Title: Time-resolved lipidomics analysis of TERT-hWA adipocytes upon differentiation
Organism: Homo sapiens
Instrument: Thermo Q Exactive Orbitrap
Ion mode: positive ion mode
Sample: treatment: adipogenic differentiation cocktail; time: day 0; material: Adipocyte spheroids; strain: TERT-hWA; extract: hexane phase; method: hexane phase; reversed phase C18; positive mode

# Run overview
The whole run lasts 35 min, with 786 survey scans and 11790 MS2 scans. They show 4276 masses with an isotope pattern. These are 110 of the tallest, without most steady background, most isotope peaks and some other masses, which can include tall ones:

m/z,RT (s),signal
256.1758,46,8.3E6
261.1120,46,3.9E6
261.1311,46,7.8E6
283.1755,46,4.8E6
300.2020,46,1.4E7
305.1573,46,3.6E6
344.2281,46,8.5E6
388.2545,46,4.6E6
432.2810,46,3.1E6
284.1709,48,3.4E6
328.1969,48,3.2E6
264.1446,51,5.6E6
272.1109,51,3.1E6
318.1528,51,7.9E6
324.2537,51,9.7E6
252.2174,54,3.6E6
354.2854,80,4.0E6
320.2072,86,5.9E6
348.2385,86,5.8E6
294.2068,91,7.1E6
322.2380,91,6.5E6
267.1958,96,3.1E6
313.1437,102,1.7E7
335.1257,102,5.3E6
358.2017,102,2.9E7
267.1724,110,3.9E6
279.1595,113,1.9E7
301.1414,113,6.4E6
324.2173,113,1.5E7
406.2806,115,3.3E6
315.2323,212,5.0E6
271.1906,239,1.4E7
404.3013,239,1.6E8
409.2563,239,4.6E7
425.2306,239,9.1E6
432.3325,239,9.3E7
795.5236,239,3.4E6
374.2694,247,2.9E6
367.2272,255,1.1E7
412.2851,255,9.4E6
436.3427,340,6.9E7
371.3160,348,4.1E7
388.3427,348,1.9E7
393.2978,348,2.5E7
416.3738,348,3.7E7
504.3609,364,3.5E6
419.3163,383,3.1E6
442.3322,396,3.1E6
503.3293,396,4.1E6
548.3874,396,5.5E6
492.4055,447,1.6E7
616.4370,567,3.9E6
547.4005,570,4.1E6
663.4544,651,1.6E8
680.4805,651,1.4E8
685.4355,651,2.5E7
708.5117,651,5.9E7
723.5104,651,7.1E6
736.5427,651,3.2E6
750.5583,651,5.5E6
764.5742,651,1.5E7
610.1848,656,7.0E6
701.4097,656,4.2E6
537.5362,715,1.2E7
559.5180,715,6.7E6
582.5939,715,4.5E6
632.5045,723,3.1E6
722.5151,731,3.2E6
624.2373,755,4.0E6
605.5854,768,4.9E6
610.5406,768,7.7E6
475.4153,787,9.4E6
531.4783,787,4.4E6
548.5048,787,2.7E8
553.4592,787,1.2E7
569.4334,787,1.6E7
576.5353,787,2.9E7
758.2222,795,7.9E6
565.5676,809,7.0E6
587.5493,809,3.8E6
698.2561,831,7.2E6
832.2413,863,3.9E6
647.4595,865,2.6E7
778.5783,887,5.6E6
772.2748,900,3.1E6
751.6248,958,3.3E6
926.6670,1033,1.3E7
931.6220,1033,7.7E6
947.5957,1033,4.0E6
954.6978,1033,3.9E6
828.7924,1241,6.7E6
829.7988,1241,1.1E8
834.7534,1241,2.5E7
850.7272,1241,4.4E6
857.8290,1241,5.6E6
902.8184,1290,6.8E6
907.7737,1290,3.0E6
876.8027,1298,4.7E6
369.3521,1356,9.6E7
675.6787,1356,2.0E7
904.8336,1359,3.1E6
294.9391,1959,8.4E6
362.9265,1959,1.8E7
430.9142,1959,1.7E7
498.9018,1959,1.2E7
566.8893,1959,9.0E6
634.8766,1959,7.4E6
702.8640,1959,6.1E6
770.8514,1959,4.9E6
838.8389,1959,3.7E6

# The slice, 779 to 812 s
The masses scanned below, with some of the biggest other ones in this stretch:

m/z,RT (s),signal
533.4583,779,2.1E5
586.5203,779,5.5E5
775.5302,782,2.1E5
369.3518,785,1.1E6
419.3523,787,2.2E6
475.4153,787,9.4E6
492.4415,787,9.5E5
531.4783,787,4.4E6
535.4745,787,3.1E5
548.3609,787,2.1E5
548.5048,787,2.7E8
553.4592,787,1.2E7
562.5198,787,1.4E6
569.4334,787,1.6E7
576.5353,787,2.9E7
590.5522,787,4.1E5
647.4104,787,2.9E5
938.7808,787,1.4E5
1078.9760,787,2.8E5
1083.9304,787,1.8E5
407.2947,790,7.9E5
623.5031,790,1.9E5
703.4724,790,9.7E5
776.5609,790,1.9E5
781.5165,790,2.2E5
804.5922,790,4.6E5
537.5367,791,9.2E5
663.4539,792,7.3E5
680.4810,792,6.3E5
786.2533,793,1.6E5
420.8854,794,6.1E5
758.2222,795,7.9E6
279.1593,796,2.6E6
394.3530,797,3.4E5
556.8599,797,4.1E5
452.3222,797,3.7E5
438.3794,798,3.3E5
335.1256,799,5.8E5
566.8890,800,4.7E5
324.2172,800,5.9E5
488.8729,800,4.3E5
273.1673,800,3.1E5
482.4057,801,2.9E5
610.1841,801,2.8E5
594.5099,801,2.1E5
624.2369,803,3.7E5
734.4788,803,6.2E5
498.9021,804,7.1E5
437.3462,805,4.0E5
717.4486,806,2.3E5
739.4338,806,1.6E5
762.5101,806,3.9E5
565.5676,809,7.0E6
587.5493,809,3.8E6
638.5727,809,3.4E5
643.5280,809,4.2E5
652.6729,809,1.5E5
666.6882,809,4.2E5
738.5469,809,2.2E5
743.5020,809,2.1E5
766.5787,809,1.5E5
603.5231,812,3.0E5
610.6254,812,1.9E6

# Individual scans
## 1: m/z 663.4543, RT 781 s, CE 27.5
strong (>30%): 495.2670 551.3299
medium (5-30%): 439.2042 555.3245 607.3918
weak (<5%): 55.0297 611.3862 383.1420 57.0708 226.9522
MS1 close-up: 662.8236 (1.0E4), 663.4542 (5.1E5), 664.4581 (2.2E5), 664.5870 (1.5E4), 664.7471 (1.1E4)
Level 2: Tris(2,4-di-tert-butylphenyl)phosphate | C42H63O4P | [M+H]+ | CC(C)(C)c1ccc(OP(=O)(Oc2ccc(C(C)(C)C)cc2C(C)(C)C)Oc2ccc(C(C)(C)C)cc2C(C)(C)C)c(C(C)(C)C)c1.
Assigned peaks: m/z 607.3918 C38H56O4P+ (loss of C4H8) | m/z 551.3299 C34H48O4P+ | m/z 495.2670 C30H40O4P+ | m/z 439.2042 C26H32O4P+ | m/z 383.1420 C22H24O4P+

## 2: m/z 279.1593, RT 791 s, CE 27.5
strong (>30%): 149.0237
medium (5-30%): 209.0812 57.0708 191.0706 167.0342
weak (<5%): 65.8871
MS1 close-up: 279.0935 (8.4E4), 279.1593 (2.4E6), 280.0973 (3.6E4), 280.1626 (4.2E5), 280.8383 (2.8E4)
C16H23O4+; most likely C16H22O4 as [M+H]+. No structure assigned. (p = 0.95).
Ranked candidates for C16H22O4 [M+H]+: 2-O-pentan-2-yl 1-O-propyl benzene-1,2-dicarboxylate, CCCOC(=O)c1ccccc1C(=O)OC(C)CCC (6%) | Dibutyl phthalate, CCCCOC(=O)c1ccccc1C(=O)OCCCC (4%) | Diisobutyl phthalate, CC(C)COC(=O)c1ccccc1C(=O)OCC(C)C (3%) | none of these (87%)
Assigned peaks: m/z 209.0812 C11H13O4+ (loss of C5H10) | m/z 191.0706 C11H11O3+ (loss of C5H12O) | m/z 167.0342 C8H7O4+ | m/z 149.0237 C8H5O3+ | m/z 57.0708 C4H9+

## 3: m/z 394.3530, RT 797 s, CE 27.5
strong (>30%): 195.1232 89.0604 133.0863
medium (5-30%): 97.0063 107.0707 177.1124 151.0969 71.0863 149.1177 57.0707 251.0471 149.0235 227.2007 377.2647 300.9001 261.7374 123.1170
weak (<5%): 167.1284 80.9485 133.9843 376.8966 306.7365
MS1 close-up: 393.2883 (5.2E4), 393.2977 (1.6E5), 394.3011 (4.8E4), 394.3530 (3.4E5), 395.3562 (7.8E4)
C21H48NO5+; most likely C21H44O5 as [M+NH4]+. No structure assigned. (p = 0.95).
Ranked candidates for C21H44O5 [M+NH4]+: 2-[2-[2-(2-tridecoxyethoxy)ethoxy]ethoxy]ethanol, CCCCCCCCCCCCCOCCOCCOCCOCCO (13%) | 2-[2-[2-(2-tridecan-7-yloxyethoxy)ethoxy]ethoxy]ethanol, CCCCCCC(CCCCCC)OCCOCCOCCOCCO (6%) | CCCCCCCCCCCC(C)OCCOCCOCCOCCO (in silico) (4%) | none of these (77%)
Assigned peaks: m/z 195.1232 C8H19O5+ | m/z 151.0969 C6H15O4+ | m/z 149.1177 C7H17O3+ | m/z 123.1170 C9H15+ | m/z 107.0707 C4H11O3+ | m/z 71.0863 C5H11+ | m/z 57.0707 C4H9+

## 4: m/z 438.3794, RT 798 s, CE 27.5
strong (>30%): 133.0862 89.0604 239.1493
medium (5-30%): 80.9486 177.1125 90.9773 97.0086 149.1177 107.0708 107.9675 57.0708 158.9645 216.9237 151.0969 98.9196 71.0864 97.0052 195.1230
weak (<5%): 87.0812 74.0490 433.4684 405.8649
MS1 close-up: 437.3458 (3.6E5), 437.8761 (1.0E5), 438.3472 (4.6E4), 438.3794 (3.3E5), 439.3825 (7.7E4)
C23H52NO6+; most likely C23H48O6 as [M+NH4]+. No structure assigned. (p = 0.90).
Assigned peaks: m/z 239.1493 C10H23O6+ | m/z 195.1230 C8H19O5+ | m/z 151.0969 C6H15O4+ | m/z 149.1177 C7H17O3+ | m/z 107.0708 C4H11O3+ | m/z 87.0812 C5H11O+ | m/z 71.0864 C5H11+ | m/z 57.0708 C4H9+

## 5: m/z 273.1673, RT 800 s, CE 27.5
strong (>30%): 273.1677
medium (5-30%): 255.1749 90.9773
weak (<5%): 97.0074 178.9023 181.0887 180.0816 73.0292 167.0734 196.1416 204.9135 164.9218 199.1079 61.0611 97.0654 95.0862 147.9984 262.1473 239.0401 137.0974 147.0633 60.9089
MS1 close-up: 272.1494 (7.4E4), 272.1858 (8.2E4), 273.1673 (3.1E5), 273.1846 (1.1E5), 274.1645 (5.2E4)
The ion is C12H26NaO5+. Another ion of the same compound would help confirm this.

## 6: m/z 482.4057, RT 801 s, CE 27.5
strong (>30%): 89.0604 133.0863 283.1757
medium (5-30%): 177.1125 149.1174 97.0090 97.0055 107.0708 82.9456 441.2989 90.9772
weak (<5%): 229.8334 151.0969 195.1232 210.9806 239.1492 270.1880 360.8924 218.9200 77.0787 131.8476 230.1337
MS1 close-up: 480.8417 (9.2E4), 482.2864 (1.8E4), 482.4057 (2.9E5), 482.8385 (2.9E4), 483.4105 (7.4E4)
C25H56NO7+; most likely C25H52O7 as [M+NH4]+. No structure assigned. (p = 0.89).
Ranked candidates for C25H52O7 [M+NH4]+: CCCCCCCCCCCCCOCCOCCOCCOCCOCCOCCO (27%) | CCCCCCCCCCCC(C)OCCOCCOCCOCCOCCOCCO (in silico) (8%) | none of these (65%)
Assigned peaks: m/z 283.1757 C12H27O7+ | m/z 239.1492 C10H23O6+ | m/z 195.1232 C8H19O5+ | m/z 151.0969 C6H15O4+ | m/z 149.1174 C7H17O3+ | m/z 107.0708 C4H11O3+

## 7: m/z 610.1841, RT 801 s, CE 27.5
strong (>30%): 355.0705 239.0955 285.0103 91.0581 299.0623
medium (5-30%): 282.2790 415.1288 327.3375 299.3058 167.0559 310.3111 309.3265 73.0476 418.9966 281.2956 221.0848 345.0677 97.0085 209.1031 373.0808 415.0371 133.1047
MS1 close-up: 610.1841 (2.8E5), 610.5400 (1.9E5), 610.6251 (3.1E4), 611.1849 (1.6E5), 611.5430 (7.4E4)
Likely siloxane background ion. (p = 0.95)

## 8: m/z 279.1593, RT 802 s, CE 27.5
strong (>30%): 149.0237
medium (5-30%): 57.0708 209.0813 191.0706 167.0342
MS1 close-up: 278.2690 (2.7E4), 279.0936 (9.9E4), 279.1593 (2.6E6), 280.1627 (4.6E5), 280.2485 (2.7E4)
C16H23O4+; most likely C16H22O4 as [M+H]+. No structure assigned. (p = 0.95).
Ranked candidates for C16H22O4 [M+H]+: 2-O-pentan-2-yl 1-O-propyl benzene-1,2-dicarboxylate, CCCOC(=O)c1ccccc1C(=O)OC(C)CCC (6%) | Dibutyl phthalate, CCCCOC(=O)c1ccccc1C(=O)OCCCC (4%) | Diisobutyl phthalate, CC(C)COC(=O)c1ccccc1C(=O)OCC(C)C (3%) | none of these (87%)
Assigned peaks: m/z 209.0813 C11H13O4+ (loss of C5H10) | m/z 191.0706 C11H11O3+ (loss of C5H12O) | m/z 167.0342 C8H7O4+ | m/z 149.0237 C8H5O3+ | m/z 57.0708 C4H9+

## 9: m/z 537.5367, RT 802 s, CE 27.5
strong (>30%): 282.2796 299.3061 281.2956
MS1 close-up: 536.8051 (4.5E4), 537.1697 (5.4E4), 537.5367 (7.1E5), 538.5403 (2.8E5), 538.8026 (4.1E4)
Likely N-[2-(hexadecanoylamino)ethyl]hexadecanamide, CCCCCCCCCCCCCCCC(=O)NCCNC(=O)CCCCCCCCCCCCCCC or a close isomer (C34H68N2O2, [M+H]+). (p = 0.73).
Assigned peaks: m/z 299.3061 C18H39N2O+ | m/z 282.2796 C18H36NO+ | m/z 281.2956 C18H37N2+

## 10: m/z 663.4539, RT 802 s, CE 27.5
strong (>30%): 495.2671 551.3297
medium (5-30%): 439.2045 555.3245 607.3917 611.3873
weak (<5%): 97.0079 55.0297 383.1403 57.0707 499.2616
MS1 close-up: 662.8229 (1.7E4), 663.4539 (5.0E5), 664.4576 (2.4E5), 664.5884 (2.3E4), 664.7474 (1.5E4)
C42H63O4P, seen as [M+H]+. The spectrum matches Tris(2,4-di-tert-butylphenyl)phosphate, CC(C)(C)c1ccc(OP(=O)(Oc2ccc(C(C)(C)C)cc2C(C)(C)C)Oc2ccc(C(C)(C)C)cc2C(C)(C)C)c(C(C)(C)C)c1 (MSI level 2).
Assigned peaks: m/z 607.3917 C38H56O4P+ (loss of C4H8) | m/z 551.3297 C34H48O4P+ | m/z 495.2671 C30H40O4P+ | m/z 439.2045 C26H32O4P+

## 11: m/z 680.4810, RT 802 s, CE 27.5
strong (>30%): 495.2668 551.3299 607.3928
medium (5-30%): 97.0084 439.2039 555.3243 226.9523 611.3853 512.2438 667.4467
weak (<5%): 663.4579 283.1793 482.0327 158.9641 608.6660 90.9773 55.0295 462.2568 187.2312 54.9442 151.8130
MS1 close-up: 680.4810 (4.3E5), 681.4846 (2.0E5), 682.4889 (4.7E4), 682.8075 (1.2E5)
Tentatively Tris(2,4-di-tert-butylphenyl)phosphate, CC(C)(C)c1ccc(OP(=O)(Oc2ccc(C(C)(C)C)cc2C(C)(C)C)Oc2ccc(C(C)(C)C)cc2C(C)(C)C)c(C(C)(C)C)c1 (C42H63O4P, [M+NH4]+). (p = 0.63).
Ranked candidates for C42H63O4P [M+NH4]+: Tris(2,4-di-tert-butylphenyl)phosphate, CC(C)(C)c1ccc(OP(=O)(Oc2ccc(C(C)(C)C)cc2C(C)(C)C)Oc2ccc(C(C)(C)C)cc2C(C)(C)C)c(C(C)(C)C)c1 (63%) | none of these (37%)
Assigned peaks: m/z 607.3928 C38H56O4P+ (loss of C4H11N) | m/z 551.3299 C34H48O4P+ | m/z 495.2668 C30H40O4P+ | m/z 439.2039 C26H32O4P+

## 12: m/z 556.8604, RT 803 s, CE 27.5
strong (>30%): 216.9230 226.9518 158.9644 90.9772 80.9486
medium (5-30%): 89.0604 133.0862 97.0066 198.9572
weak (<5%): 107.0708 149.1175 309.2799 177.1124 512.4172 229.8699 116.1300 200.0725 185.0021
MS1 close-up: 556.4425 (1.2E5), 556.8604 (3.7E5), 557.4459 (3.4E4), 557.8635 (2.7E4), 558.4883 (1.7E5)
Likely inorganic or metal-containing ion. (p = 0.80)

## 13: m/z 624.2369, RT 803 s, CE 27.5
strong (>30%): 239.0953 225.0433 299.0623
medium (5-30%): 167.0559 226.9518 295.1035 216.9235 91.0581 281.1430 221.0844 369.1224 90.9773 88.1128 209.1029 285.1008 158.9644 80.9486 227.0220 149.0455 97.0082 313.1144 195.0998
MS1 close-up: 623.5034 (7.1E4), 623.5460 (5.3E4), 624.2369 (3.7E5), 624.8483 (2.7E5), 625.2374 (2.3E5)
Likely siloxane background ion. (p = 0.95)

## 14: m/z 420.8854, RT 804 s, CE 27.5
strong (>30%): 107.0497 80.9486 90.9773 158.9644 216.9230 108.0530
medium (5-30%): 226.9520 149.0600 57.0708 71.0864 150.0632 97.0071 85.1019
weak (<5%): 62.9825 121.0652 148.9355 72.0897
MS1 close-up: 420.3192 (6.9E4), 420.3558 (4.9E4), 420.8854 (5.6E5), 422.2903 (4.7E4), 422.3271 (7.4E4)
Likely inorganic or metal-containing ion. (p = 0.80)

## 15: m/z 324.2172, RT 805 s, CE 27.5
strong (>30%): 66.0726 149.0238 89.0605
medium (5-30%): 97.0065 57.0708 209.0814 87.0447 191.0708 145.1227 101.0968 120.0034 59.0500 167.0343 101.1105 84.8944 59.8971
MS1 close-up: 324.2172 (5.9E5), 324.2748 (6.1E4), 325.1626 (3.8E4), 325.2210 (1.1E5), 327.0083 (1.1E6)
Best ion formula, uncertain: C18H30NO4+. (p = 0.81).
Assigned peaks: m/z 209.0814 C11H13O4+ | m/z 167.0343 C8H7O4+ | m/z 149.0238 C8H5O3+ | m/z 145.1227 C8H17O2+ | m/z 101.0968 C6H13O+ | m/z 87.0447 C4H7O2+ | m/z 59.0500 C3H7O+ | m/z 57.0708 C4H9+

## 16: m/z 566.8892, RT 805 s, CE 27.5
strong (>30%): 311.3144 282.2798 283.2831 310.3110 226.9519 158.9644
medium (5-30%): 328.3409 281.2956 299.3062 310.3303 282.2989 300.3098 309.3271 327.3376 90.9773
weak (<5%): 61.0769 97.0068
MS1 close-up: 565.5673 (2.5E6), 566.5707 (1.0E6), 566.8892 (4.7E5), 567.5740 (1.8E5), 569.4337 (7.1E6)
Likely salt cluster ion. This scan alone may not settle the call. (p = 0.80) The spectrum may be mixed.

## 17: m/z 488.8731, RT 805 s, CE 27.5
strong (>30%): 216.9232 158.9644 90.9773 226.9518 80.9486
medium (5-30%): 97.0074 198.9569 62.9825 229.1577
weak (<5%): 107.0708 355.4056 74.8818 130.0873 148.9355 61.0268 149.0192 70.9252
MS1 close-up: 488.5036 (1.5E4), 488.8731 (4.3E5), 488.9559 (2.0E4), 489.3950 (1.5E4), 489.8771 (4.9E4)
Likely inorganic or metal-containing ion. (p = 0.80)

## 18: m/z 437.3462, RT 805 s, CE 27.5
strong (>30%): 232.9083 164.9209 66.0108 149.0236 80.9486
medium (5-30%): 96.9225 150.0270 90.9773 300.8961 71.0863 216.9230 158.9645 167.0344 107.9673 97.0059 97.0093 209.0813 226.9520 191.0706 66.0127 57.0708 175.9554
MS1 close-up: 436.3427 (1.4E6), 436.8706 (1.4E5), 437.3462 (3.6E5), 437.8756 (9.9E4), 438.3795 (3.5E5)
The ion is C26H46NO4+. The selected precursor is its M+1 isotope peak.

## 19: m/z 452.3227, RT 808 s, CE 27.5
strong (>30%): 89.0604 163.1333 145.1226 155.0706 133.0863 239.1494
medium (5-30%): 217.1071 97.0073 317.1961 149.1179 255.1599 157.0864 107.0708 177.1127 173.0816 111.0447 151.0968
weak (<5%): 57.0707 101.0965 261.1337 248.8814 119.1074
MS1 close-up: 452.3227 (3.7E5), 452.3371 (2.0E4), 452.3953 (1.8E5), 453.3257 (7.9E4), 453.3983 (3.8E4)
[M+NH4]+ of C22H42O8, probably Bis[2-(2-butoxyethoxy)ethyl] hexandioate, CCCCOCCOCCOC(=O)CCCCC(=O)OCCOCCOCCCC. (p = 0.71).
Ranked candidates for C22H42O8 [M+NH4]+: Bis[2-(2-butoxyethoxy)ethyl] hexandioate, CCCCOCCOCCOC(=O)CCCCC(=O)OCCOCCOCCCC (71%) | none of these (29%)
Assigned peaks: m/z 239.1494 C10H23O6+ | m/z 217.1071 C10H17O5+ | m/z 177.1127 C8H17O4+ | m/z 173.0816 C8H13O4+ | m/z 163.1333 C8H19O3+ (piece *OCCOCCOCCCC) | m/z 157.0864 C8H13O3+ | m/z 155.0706 C8H11O3+ | m/z 151.0968 C6H15O4+ | m/z 149.1179 C7H17O3+ | m/z 145.1226 C8H17O2+ (piece *CCOCCOCCCC) | m/z 133.0863 C6H13O3+ | m/z 111.0447 C6H7O2+ | m/z 107.0708 C4H11O3+ | m/z 101.0965 C6H13O+ (piece *CCOCCCC) | m/z 89.0604 C4H9O2+ | m/z 57.0707 C4H9+ (piece *CCCC)

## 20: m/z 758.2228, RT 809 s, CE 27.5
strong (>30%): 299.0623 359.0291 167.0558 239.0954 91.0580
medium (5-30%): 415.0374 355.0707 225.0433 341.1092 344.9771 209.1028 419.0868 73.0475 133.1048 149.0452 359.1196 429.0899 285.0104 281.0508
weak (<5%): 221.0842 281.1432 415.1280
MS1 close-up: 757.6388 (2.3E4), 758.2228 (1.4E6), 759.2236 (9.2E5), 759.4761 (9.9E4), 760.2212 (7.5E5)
Likely siloxane background ion. (p = 0.95)

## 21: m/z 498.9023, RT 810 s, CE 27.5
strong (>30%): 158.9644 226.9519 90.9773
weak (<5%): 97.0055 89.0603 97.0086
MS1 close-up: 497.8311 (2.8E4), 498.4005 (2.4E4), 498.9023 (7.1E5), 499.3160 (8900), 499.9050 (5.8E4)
Likely salt cluster ion. (p = 0.96)

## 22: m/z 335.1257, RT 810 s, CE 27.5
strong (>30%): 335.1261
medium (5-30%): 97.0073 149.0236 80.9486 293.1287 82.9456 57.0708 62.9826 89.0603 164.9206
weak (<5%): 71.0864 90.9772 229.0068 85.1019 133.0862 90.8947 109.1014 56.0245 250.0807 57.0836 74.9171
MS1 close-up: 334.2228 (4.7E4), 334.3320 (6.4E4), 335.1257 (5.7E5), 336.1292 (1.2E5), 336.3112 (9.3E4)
The ion is C19H20NaO4+. Another ion of the same compound would help confirm this.

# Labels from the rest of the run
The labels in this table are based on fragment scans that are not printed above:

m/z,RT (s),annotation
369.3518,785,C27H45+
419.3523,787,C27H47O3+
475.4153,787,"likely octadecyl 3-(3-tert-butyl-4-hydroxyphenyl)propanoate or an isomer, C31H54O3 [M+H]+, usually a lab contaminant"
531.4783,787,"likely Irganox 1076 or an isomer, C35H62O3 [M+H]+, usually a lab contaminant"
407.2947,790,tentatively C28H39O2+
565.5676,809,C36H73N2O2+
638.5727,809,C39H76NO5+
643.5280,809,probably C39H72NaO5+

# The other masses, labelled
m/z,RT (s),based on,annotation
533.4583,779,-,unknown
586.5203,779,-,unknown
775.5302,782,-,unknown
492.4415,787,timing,"probably [M+NH4]+ of the molecule that gives 475.4153 (C31H54O3), usually a lab contaminant"
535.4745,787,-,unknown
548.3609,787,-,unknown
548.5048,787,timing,"probably [M+NH4]+ of the molecule that gives 531.4783 (likely Irganox 1076 or an isomer), usually a lab contaminant"
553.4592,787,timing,"probably [M+Na]+ of the molecule that gives 531.4783 (likely Irganox 1076 or an isomer), usually a lab contaminant"
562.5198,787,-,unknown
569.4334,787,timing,"probably [M+K]+ of the molecule that gives 531.4783 (likely Irganox 1076 or an isomer), usually a lab contaminant"
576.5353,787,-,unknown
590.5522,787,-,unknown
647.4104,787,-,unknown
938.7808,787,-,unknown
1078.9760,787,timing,"probably [2M+NH4]+ of the molecule that gives 531.4783 (likely Irganox 1076 or an isomer), usually a lab contaminant"
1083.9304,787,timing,"probably [2M+Na]+ of the molecule that gives 531.4783 (likely Irganox 1076 or an isomer), usually a lab contaminant"
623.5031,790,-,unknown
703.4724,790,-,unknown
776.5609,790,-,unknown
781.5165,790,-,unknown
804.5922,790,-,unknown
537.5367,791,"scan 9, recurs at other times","likely N-[2-(hexadecanoylamino)ethyl]hexadecanamide or an isomer, C34H68N2O2 [M+H]+, usually a lab contaminant (perhaps background, or a peak's tail)"
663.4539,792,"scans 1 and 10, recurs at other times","putatively Tris(2,4-di-tert-butylphenyl)phosphate, C42H63O4P [M+H]+, usually a lab contaminant (perhaps background, or a peak's tail)"
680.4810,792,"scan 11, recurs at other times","tentatively Tris(2,4-di-tert-butylphenyl)phosphate, C42H63O4P [M+NH4]+, usually a lab contaminant (perhaps background, or a peak's tail)"
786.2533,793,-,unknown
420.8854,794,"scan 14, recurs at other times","probably an inorganic or metal-containing ion (perhaps background, or a peak's tail)"
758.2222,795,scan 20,probably a siloxane background ion
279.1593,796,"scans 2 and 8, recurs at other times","probably C16H22O4 [M+H]+ (perhaps background, or a peak's tail)"
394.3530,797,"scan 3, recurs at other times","probably C21H44O5 [M+NH4]+ (perhaps background, or a peak's tail)"
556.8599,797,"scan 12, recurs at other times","probably an inorganic or metal-containing ion (perhaps background, or a peak's tail)"
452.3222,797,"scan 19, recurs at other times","likely Bis[2-(2-butoxyethoxy)ethyl] hexandioate, C22H42O8 [M+NH4]+, usually a lab contaminant (perhaps background, or a peak's tail)"
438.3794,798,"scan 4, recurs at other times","probably C23H48O6 [M+NH4]+ (perhaps background, or a peak's tail)"
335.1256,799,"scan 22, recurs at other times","probably C19H20NaO4+ (perhaps background, or a peak's tail)"
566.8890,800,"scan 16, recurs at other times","probably a salt cluster ion (perhaps background, or a peak's tail)"
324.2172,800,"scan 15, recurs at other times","tentatively C18H30NO4+ (perhaps background, or a peak's tail)"
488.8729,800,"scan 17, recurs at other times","probably an inorganic or metal-containing ion (perhaps background, or a peak's tail)"
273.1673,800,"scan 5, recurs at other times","probably C12H26NaO5+ (perhaps background, or a peak's tail)"
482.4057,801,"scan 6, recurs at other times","probably C25H52O7 [M+NH4]+ (perhaps background, or a peak's tail)"
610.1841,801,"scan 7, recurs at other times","probably a siloxane background ion (perhaps background, or a peak's tail)"
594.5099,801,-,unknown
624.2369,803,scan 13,probably a siloxane background ion
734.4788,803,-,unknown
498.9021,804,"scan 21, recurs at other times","probably a salt cluster ion (perhaps background, or a peak's tail)"
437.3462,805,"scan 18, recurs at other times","perhaps an isotope peak of C26H46NO4+ (perhaps background, or a peak's tail)"
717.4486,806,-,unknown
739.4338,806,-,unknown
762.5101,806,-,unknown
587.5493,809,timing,probably [M+Na]+ of the molecule that gives 565.5676 (C36H72N2O2)
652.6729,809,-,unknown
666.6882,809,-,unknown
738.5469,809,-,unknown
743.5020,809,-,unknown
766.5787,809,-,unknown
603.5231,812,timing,probably [M+K]+ of the molecule that gives 565.5676 (C36H72N2O2)
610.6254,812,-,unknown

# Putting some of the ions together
- At 787 s, 2 masses probably come from one molecule, likely octadecyl 3-(3-tert-butyl-4-hydroxyphenyl)propanoate or an isomer (C31H54O3), usually a lab contaminant: 475.4153 [M+H]+ and 492.4415 [M+NH4]+.
- At 787 s, 6 masses probably come from one molecule, likely Irganox 1076 or an isomer (C35H62O3), usually a lab contaminant: 531.4783 [M+H]+, 553.4592 [M+Na]+, 548.5048 [M+NH4]+, 569.4334 [M+K]+, 1083.9304 [2M+Na]+ and 1078.9760 [2M+NH4]+.
- At 809 s, 3 masses probably come from one molecule, C36H72N2O2: 565.5676 [M+H]+, 587.5493 [M+Na]+ and 603.5231 [M+K]+.